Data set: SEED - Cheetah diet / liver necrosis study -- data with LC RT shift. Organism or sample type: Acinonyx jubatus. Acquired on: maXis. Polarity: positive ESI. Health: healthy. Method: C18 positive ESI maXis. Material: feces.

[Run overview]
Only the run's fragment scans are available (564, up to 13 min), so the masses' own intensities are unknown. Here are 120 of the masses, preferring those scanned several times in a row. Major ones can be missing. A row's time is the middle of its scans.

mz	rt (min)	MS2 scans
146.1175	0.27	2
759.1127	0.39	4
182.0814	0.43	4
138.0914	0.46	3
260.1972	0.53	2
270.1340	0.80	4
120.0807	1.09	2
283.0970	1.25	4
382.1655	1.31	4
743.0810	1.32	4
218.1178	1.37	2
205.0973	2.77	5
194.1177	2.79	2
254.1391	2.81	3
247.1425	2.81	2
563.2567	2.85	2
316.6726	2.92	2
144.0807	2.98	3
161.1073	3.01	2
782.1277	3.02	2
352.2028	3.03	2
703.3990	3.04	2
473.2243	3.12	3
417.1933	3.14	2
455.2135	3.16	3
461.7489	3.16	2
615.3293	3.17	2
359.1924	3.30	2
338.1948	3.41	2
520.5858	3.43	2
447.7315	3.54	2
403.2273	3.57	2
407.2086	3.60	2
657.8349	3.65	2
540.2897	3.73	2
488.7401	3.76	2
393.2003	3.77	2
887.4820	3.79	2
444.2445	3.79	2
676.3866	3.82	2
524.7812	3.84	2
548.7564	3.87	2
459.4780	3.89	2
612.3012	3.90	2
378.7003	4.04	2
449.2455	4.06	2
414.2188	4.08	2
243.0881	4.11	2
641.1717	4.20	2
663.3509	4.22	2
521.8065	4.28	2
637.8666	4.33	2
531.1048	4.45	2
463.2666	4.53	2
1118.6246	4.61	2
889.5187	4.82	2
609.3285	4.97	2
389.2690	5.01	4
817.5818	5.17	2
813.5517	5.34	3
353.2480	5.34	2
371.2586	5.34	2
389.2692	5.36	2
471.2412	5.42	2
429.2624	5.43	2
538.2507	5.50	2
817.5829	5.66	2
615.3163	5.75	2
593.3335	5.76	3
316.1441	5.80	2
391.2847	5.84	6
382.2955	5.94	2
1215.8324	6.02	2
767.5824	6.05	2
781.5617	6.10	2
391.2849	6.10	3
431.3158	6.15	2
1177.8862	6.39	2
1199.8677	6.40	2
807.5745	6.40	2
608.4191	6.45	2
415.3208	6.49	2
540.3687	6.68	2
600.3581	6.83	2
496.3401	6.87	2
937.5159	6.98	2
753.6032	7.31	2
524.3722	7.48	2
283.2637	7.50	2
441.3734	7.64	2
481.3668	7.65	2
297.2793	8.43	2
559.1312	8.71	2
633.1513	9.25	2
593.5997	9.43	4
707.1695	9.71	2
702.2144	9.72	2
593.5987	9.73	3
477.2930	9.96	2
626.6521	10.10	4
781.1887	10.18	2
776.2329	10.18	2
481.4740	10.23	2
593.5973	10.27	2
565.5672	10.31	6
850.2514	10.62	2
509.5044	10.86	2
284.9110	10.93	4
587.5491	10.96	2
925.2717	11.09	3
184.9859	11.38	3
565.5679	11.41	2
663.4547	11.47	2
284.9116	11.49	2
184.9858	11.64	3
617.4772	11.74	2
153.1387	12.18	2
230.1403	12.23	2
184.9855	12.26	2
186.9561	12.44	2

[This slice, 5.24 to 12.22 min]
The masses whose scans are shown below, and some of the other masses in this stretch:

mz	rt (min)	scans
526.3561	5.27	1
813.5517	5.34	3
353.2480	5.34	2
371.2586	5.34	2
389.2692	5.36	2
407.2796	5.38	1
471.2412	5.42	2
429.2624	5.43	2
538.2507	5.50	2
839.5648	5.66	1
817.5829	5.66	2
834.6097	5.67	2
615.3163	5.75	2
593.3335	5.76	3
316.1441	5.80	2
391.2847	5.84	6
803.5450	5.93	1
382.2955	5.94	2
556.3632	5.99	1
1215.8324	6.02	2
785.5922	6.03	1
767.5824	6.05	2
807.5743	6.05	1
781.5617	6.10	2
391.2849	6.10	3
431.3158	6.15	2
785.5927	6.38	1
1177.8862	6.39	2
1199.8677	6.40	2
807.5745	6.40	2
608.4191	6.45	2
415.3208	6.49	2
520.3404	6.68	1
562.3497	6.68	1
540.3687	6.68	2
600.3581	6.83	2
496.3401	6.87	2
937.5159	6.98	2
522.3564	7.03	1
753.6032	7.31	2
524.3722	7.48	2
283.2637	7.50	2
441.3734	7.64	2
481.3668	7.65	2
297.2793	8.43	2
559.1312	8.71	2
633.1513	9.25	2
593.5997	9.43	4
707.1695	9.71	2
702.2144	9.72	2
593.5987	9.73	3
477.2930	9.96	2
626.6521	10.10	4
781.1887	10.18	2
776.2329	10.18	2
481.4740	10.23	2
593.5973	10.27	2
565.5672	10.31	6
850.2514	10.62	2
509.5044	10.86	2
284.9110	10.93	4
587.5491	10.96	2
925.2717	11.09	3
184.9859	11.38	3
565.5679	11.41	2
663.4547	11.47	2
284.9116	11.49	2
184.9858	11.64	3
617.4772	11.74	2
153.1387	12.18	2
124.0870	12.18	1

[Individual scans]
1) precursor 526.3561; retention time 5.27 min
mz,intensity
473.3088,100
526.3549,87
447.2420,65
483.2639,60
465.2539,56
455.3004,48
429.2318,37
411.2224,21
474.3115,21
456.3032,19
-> Ion formula probably C29H52NO5S+. A better scan would help confirm this.

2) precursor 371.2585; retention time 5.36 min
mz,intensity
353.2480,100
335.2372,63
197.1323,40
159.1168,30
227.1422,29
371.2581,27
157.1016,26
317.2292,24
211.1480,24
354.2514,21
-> Ion formula C24H35O3+; adduct and structure open. Possibly formed in the source.
Annotated peaks:
- 371.2581: precursor
- 353.2480: C24H33O2+
- 335.2372: C24H31O+
- 227.1422: C16H19O+
- 211.1480: C16H19+
- 197.1323: C15H17+
- 159.1168: C12H15+
- 157.1016: C12H13+

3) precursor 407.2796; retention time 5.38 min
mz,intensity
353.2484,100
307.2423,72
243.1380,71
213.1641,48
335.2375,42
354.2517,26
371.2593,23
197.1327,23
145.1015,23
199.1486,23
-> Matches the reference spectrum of 3-alpha-7-beta-12-keto. Formula C24H38O5, ion [M+H]+, structure CC(CCC(=O)O)C1CCC2C3C(O)CC4CC(O)CCC4(C)C3CC(=O)C12C.
Annotated peaks:
- 371.2593: C24H35O3+
- 353.2484: C24H33O2+
- 335.2375: C24H31O+
- 307.2423: C23H31+
- 213.1641: C16H21+
- 199.1486: C15H19+
- 197.1327: C15H17+
- 145.1015: C11H13+

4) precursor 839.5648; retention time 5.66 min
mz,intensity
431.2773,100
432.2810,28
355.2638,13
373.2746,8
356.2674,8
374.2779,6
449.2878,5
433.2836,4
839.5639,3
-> Ion formula C48H80NaO10+; adduct and structure open.
Annotated peaks:
- 839.5639: precursor
- 449.2878: C24H42NaO6+
- 373.2746: C24H37O3+
- 355.2638: C24H35O2+

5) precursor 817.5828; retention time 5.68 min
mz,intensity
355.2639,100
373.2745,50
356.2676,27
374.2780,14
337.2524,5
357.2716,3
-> Ion formula C48H81O10+; adduct and structure open. Likely class: Steroids and steroid derivatives.
Annotated peaks:
- 373.2745: C24H37O3+
- 355.2639: C24H35O2+
- 337.2524: C24H33O+

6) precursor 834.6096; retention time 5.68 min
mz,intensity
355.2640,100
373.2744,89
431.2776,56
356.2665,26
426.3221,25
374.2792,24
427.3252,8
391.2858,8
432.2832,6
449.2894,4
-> Ion formula C48H84NO10+; adduct and structure open.
Annotated peaks:
- 449.2894: C26H41O6+
- 431.2776: C26H39O5+
- 426.3221: C24H44NO5+
- 391.2858: C24H39O4+
- 373.2744: C24H37O3+
- 355.2640: C24H35O2+

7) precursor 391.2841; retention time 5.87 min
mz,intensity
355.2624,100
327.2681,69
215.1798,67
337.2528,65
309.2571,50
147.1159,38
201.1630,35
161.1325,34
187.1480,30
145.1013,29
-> Putatively 12-Ketolithocholic acid (C24H38O4, [M+H]+): C1CC(O)CC2CCC3C(CC(=O)C4(C)C(C(C)CCC(=O)O)CCC34)C12C.
Annotated peaks:
- 355.2624: C24H35O2+
- 337.2528: C24H33O+
- 327.2681: C23H35O+
- 309.2571: C23H33+
- 215.1798: C16H23+
- 201.1630: C15H21+
- 187.1480: C14H19+
- 161.1325: C12H17+
- 147.1159: C11H15+
- 145.1013: C11H13+

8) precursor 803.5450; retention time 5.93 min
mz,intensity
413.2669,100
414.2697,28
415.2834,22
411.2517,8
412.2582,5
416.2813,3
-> Ion formula C48H76NaO8+; adduct and structure open.

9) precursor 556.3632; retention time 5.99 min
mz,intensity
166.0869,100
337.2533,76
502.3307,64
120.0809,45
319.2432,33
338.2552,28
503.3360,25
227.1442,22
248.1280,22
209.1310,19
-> Level 2: Phe-CA | C33H49NO6 | [M+H]+ | CC(CCC(=O)NC(Cc1ccccc1)C(=O)O)C1CCC2C3C(O)CC4CC(O)CCC4(C)C3CC(O)C12C.
Annotated peaks:
- 502.3307: C33H44NO3+
- 337.2533: C24H33O+
- 319.2432: C24H31+
- 248.1280: C14H18NO3+ (piece *C(C)CCC(=O)NC(Cc1ccccc1)C(=O)O)
- 227.1442: C16H19O+
- 166.0869: C9H12NO2+ (piece *NC(Cc1ccccc1)C(=O)O)
- 120.0809: C8H10N+ phenylalanine immonium

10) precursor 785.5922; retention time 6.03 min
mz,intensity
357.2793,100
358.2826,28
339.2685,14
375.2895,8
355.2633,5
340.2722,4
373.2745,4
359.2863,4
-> Ion formula C48H81O8+; adduct and structure open.
Annotated peaks:
- 375.2895: C24H39O3+
- 373.2745: C24H37O3+
- 357.2793: C24H37O2+
- 355.2633: C24H35O2+
- 339.2685: C24H35O+

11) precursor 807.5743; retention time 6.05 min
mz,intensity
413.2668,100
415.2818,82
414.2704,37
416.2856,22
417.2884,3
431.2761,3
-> Ion formula C48H80NaO8+; adduct and structure open. Likely class: Steroids and steroid derivatives.
Annotated peaks:
- 415.2818: C24H40NaO4+

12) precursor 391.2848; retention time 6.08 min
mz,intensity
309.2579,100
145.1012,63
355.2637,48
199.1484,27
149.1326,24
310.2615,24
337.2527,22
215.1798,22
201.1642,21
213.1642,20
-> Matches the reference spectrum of 12-Ketolithocholic acid. Formula C24H38O4, ion [M+H]+, structure OC1CCC2(C)C(CCC3C2CC(=O)C2(C)C(C(C)CCC(=O)O)CCC32)C1. Stereochemistry is not determined.
Annotated peaks:
- 355.2637: C24H35O2+
- 337.2527: C24H33O+
- 309.2579: C23H33+
- 215.1798: C16H23+
- 213.1642: C16H21+
- 201.1642: C15H21+
- 199.1484: C15H19+
- 149.1326: C11H17+
- 145.1012: C11H13+

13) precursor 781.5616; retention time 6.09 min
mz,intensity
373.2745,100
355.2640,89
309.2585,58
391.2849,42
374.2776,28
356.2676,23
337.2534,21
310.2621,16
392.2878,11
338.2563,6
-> Appears at about the same time as scan 12, and together they fit one molecule, C24H38O4, as [M+H]+ there and [2M+H]+ here. The ion is then C48H77O8+.
Annotated peaks:
- 391.2849: C24H39O4+
- 373.2745: C24H37O3+
- 355.2640: C24H35O2+
- 337.2534: C24H33O+
- 309.2585: C23H33+

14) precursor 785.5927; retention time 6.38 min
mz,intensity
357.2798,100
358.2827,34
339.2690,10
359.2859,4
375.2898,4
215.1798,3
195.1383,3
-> Ion formula C48H81O8+; adduct and structure open.
Annotated peaks:
- 357.2798: C24H37O2+
- 339.2690: C24H35O+

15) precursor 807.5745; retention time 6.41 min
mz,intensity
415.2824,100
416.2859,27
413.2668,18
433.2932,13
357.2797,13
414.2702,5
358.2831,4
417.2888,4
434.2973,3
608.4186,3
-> Ion formula C48H80NaO8+; adduct and structure open.
Annotated peaks:
- 415.2824: C24H40NaO4+
- 357.2797: C24H37O2+

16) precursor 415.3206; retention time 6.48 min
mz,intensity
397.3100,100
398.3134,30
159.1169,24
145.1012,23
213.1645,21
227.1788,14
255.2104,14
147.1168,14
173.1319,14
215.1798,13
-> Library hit: trihydroxycholestanoic acid; C27H46O5; [M+H-2H2O]+; CC(CCCC(C)C1CCC2C3C(O)CC4CC(O)CCC4(C)C3CC(O)C12C)C(=O)O.
Annotated peaks:
- 397.3100: C27H41O2+
- 255.2104: C19H27+
- 227.1788: C17H23+
- 215.1798: C16H23+
- 213.1645: C16H21+
- 173.1319: C13H17+
- 159.1169: C12H15+
- 147.1168: C11H15+
- 145.1012: C11H13+

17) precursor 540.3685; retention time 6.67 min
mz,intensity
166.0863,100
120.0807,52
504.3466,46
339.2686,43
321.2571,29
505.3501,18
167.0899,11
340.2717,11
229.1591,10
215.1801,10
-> Neutral formula C33H49NO5 ([M+H]+); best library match Phe-DCA, SMILES CC(CCC(=O)NC(Cc1ccccc1)C(=O)O)C1CCC2C3CCC4CC(O)CCC4(C)C3CC(O)C12C. Ambiguous: Phenylalanine conjugated chenodeoxycholic acid (CC(CCC(=O)NC(Cc1ccccc1)C(=O)O)C1CCC2C3C(O)CC4CC(O)CCC4(C)C3CCC12C) fits too.
Annotated peaks:
- 504.3466: C33H46NO3+
- 339.2686: C24H35O+
- 321.2571: C24H33+
- 229.1591: C16H21O+
- 215.1801: C16H23+
- 166.0863: C9H12NO2+
- 120.0807: C8H10N+

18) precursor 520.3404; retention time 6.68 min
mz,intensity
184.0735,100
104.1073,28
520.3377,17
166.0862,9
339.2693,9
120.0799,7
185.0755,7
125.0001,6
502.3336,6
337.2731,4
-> Level 3: LPC 18:2 | C26H50NO7P | [M+H]+. Double-bond position and branching are not determined.
Annotated peaks:
- 520.3377: precursor
- 339.2693: C24H35O+
- 184.0735: C5H15NO4P+
- 166.0862: C9H12NO2+
- 125.0001: C2H6O4P+
- 120.0799: C8H10N+
- 104.1073: C5H14NO+

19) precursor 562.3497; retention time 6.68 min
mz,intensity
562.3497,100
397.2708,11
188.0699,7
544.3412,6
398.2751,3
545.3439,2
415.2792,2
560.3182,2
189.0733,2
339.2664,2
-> Comes out with scan 17, and together they fit one molecule, C33H49NO5, as [M+H]+ there and [M+Na]+ here. Phe-DCA, CC(CCC(=O)NC(Cc1ccccc1)C(=O)O)C1CCC2C3CCC4CC(O)CCC4(C)C3CC(O)C12C or a close isomer (C33H49NO5, [M+Na]+). Likely class: Steroids and steroid derivatives.
Chance of each structure for C33H49NO5 [M+Na]+:
- Phe-DCA, CC(CCC(=O)NC(Cc1ccccc1)C(=O)O)C1CCC2C3CCC4CC(O)CCC4(C)C3CC(O)C12C (0.47)
- Phenylalanine conjugated chenodeoxycholic acid, CC(CCC(=O)NC(Cc1ccccc1)C(=O)O)C1CCC2C3C(O)CC4CC(O)CCC4(C)C3CCC12C (0.06)
- CC(CCC(=O)NC(Cc1ccccc1)C(=O)O)C1CCC2C3C(O)CC4CCCCC4(C)C3CC(O)C12C (in silico) (0.04)
- something else (0.43)
Annotated peaks:
- 562.3497: precursor
- 544.3412: C33H47NNaO4+
- 397.2708: C24H38NaO3+
- 339.2664: C22H36NaO+
- 188.0699: C11H10NO2+

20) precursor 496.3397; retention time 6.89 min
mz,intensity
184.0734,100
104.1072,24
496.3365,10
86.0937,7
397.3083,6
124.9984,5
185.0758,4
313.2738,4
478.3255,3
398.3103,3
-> [M+H]+ of LPC 16:0, C24H50NO7P (rule-based lipid annotation). The spectrum gives chain length, not branching or attachment site.
Annotated peaks:
- 496.3365: precursor
- 397.3083: C20H46O5P+
- 184.0734: C5H15NO4P+
- 104.1072: C5H14NO+

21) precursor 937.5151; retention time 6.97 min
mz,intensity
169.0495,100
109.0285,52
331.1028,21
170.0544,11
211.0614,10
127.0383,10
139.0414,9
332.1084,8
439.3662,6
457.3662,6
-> Ion formula C49H77O17+; adduct and structure open.
Annotated peaks:
- 457.3662: C30H49O3+
- 331.1028: C14H19O9+
- 169.0495: C8H9O4+
- 127.0383: C6H7O3+
- 109.0285: C6H5O2+

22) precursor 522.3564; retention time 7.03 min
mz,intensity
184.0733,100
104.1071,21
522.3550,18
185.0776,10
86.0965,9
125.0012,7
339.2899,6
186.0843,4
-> LPC 18:1, C26H52NO7P, [M+H]+; lysophosphatidylcholine by its class-specific fragments. Double-bond position and branching are not determined.
Annotated peaks:
- 522.3550: precursor
- 339.2899: C21H39O3+
- 184.0733: C5H15NO4P+
- 104.1071: C5H14NO+
- 86.0965: C5H12N+

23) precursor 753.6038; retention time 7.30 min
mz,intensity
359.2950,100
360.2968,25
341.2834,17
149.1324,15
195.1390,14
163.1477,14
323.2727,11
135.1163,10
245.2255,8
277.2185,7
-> Ion formula C48H81O6+; adduct and structure open.
Annotated peaks:
- 359.2950: C24H39O2+
- 341.2834: C24H37O+
- 323.2727: C24H35+
- 245.2255: C18H29+
- 195.1390: C12H19O2+
- 163.1477: C12H19+
- 149.1324: C11H17+
- 135.1163: C10H15+

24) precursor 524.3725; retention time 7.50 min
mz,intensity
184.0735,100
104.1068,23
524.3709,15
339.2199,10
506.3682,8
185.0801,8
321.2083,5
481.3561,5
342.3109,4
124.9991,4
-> Lipid: LPC 18:0 (C26H54NO7P, [M+H]+).
Annotated peaks:
- 524.3709: precursor
- 185.0801: C9H13O4+
- 184.0735: C5H15NO4P+
- 124.9991: C2H6O4P+
- 104.1068: C5H14NO+

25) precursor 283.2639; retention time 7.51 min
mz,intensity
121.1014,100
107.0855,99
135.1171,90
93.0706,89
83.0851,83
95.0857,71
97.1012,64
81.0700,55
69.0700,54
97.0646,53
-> Ion formula C18H35O2+; adduct and structure open.
Annotated peaks:
- 135.1171: C10H15+
- 121.1014: C9H13+
- 107.0855: C8H11+
- 97.1012: C7H13+
- 97.0646: C6H9O+
- 95.0857: C7H11+
- 93.0706: C7H9+
- 83.0851: C6H11+
- 81.0700: C6H9+
- 69.0700: C5H9+

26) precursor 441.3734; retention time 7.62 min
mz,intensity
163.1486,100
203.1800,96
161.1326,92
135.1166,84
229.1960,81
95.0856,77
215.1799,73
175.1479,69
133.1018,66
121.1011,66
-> Neutral formula C30H48O2 ([M+H]+); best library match Soyaspongenol C, SMILES CC1(C)C=CC2(C)CCC3(C)C(=CCC4C5(C)CCC(O)C(C)(CO)C5CCC43C)C2C1.
Annotated peaks:
- 229.1960: C17H25+
- 215.1799: C16H23+
- 203.1800: C15H23+
- 175.1479: C13H19+
- 163.1486: C12H19+
- 161.1326: C12H17+
- 135.1166: C10H15+
- 133.1018: C10H13+
- 121.1011: C9H13+
- 95.0856: C7H11+

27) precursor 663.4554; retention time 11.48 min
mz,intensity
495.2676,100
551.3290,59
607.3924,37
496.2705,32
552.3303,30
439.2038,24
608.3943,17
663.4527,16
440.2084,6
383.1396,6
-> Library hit: Tris(2,4-di-tert-butylphenyl)phosphate; C42H63O4P; [M+H]+; CC(C)(C)c1cc(C(C)(C)C)ccc1OP(=O)(Oc1ccc(C(C)(C)C)cc1C(C)(C)C)Oc1ccc(C(C)(C)C)cc1C(C)(C)C.
Annotated peaks:
- 663.4527: precursor
- 607.3924: C38H56O4P+
- 551.3290: C34H48O4P+
- 495.2676: C30H40O4P+
- 439.2038: C26H32O4P+
- 383.1396: C22H24O4P+

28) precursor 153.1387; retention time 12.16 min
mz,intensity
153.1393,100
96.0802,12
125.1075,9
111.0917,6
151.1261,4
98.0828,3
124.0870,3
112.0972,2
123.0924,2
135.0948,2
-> Ion formula C9H17N2+; adduct and structure open.
Annotated peaks:
- 153.1393: precursor
- 125.1075: C7H13N2+
- 123.0924: C7H11N2+
- 111.0917: C6H11N2+
- 96.0802: C6H10N+

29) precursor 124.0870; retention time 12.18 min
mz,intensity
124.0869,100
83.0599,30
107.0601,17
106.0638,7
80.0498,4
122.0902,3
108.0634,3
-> Ion formula C6H10N3+; adduct and structure open.
Annotated peaks:
- 124.0869: precursor
- 107.0601: C6H7N2+
- 83.0599: C4H7N2+
- 80.0498: C5H6N+

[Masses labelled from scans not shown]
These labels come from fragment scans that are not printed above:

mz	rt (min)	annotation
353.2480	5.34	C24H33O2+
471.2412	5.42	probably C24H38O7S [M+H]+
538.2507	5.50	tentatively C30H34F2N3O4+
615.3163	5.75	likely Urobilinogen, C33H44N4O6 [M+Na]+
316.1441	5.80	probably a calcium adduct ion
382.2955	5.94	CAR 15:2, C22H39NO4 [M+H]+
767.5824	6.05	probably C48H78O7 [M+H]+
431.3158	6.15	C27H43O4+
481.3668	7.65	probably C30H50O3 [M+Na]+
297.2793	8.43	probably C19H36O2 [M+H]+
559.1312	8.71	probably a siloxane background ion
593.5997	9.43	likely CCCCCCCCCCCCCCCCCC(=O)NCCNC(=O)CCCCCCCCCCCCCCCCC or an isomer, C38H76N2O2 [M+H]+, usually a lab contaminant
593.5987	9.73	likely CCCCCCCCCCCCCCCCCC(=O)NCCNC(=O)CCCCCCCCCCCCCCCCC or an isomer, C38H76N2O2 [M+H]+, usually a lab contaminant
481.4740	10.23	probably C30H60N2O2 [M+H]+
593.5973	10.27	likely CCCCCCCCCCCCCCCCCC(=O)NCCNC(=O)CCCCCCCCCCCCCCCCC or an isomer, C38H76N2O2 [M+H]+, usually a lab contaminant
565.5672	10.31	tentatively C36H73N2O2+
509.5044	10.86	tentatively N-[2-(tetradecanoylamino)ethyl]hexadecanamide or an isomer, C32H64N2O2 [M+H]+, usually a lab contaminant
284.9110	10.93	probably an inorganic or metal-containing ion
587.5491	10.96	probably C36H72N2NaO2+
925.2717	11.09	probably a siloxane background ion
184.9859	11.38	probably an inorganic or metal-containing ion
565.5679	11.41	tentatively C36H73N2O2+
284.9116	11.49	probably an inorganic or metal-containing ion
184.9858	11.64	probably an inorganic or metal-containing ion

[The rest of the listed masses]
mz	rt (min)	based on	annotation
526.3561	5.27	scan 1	tentatively C29H52NO5S+
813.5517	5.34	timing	probably [2M+H]+ of the molecule that gives 407.2796 (putatively 3-alpha-7-beta-12-keto)
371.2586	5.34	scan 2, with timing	probably [M+H-2H2O]+ of the molecule that gives 407.2796 (putatively 3-alpha-7-beta-12-keto)
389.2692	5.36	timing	probably [M+H-H2O]+ of the molecule that gives 407.2796 (putatively 3-alpha-7-beta-12-keto)
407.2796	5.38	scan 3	putatively 3-alpha-7-beta-12-keto, C24H38O5 [M+H]+
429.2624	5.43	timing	probably [M+Na]+ of the molecule that gives 407.2796 (putatively 3-alpha-7-beta-12-keto)
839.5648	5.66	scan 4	C48H80NaO10+
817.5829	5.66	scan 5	C48H81O10+
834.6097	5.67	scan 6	C48H84NO10+
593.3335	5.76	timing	probably [M+H]+ of the molecule that gives 615.3163 (likely Urobilinogen)
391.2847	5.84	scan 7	putatively 12-Ketolithocholic acid, C24H38O4 [M+H]+
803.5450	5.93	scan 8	C48H76NaO8+
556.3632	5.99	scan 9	putatively Phe-CA, C33H49NO6 [M+H]+
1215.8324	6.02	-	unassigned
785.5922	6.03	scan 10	C48H81O8+
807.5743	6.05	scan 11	C48H80NaO8+
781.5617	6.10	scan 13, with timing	probably [2M+H]+ of the molecule that gives 391.2849 (putatively 12-Ketolithocholic acid)
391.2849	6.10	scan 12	putatively 12-Ketolithocholic acid, C24H38O4 [M+H]+
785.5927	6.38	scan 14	C48H81O8+
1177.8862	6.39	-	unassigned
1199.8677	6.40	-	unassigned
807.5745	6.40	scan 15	C48H80NaO8+
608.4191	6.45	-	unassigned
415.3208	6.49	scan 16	putatively trihydroxycholestanoic acid, C27H46O5 [M+H-2H2O]+
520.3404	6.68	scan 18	LPC 18:2, C26H50NO7P [M+H]+
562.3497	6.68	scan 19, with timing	probably [M+Na]+ of the molecule that gives 540.3687 (putatively Phe-DCA or an isomer)
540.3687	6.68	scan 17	putatively Phe-DCA or an isomer, C33H49NO5 [M+H]+
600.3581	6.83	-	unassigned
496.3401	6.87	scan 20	LPC 16:0, C24H50NO7P [M+H]+
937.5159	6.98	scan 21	C49H77O17+
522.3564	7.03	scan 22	LPC 18:1, C26H52NO7P [M+H]+
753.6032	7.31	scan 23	C48H81O6+
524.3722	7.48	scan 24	LPC 18:0, C26H54NO7P [M+H]+
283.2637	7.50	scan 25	C18H35O2+
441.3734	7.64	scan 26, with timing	putatively Soyaspongenol C, C30H48O2 [M+H]+, though it may just be [M+H-H2O]+ of the molecule that gives 481.3668 (C30H50O3)
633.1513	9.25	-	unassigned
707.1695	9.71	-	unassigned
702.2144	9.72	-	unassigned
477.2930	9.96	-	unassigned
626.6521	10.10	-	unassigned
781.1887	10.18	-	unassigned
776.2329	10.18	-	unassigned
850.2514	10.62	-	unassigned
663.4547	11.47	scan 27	putatively Tris(2,4-di-tert-butylphenyl)phosphate, C42H63O4P [M+H]+, usually a lab contaminant
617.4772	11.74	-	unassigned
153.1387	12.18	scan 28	C9H17N2+
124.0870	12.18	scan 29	C6H10N3+

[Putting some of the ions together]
- At 5.38 min, 5 masses probably come from one molecule, putatively 3-alpha-7-beta-12-keto (C24H38O5): 407.2796 [M+H]+, 429.2624 [M+Na]+, 389.2692 [M+H-H2O]+, 371.2586 [M+H-2H2O]+ and 813.5517 [2M+H]+.
- At 5.75 min, 2 masses probably come from one molecule, likely Urobilinogen (C33H44N4O6): 615.3163 [M+Na]+ and 593.3335 [M+H]+.
- At 6.10 min, 2 masses probably come from one molecule, putatively 12-Ketolithocholic acid (C24H38O4): 391.2849 [M+H]+ and 781.5617 [2M+H]+.
- At 6.68 min, 2 masses probably come from one molecule, putatively Phe-DCA or an isomer (C33H49NO5): 540.3687 [M+H]+ and 562.3497 [M+Na]+.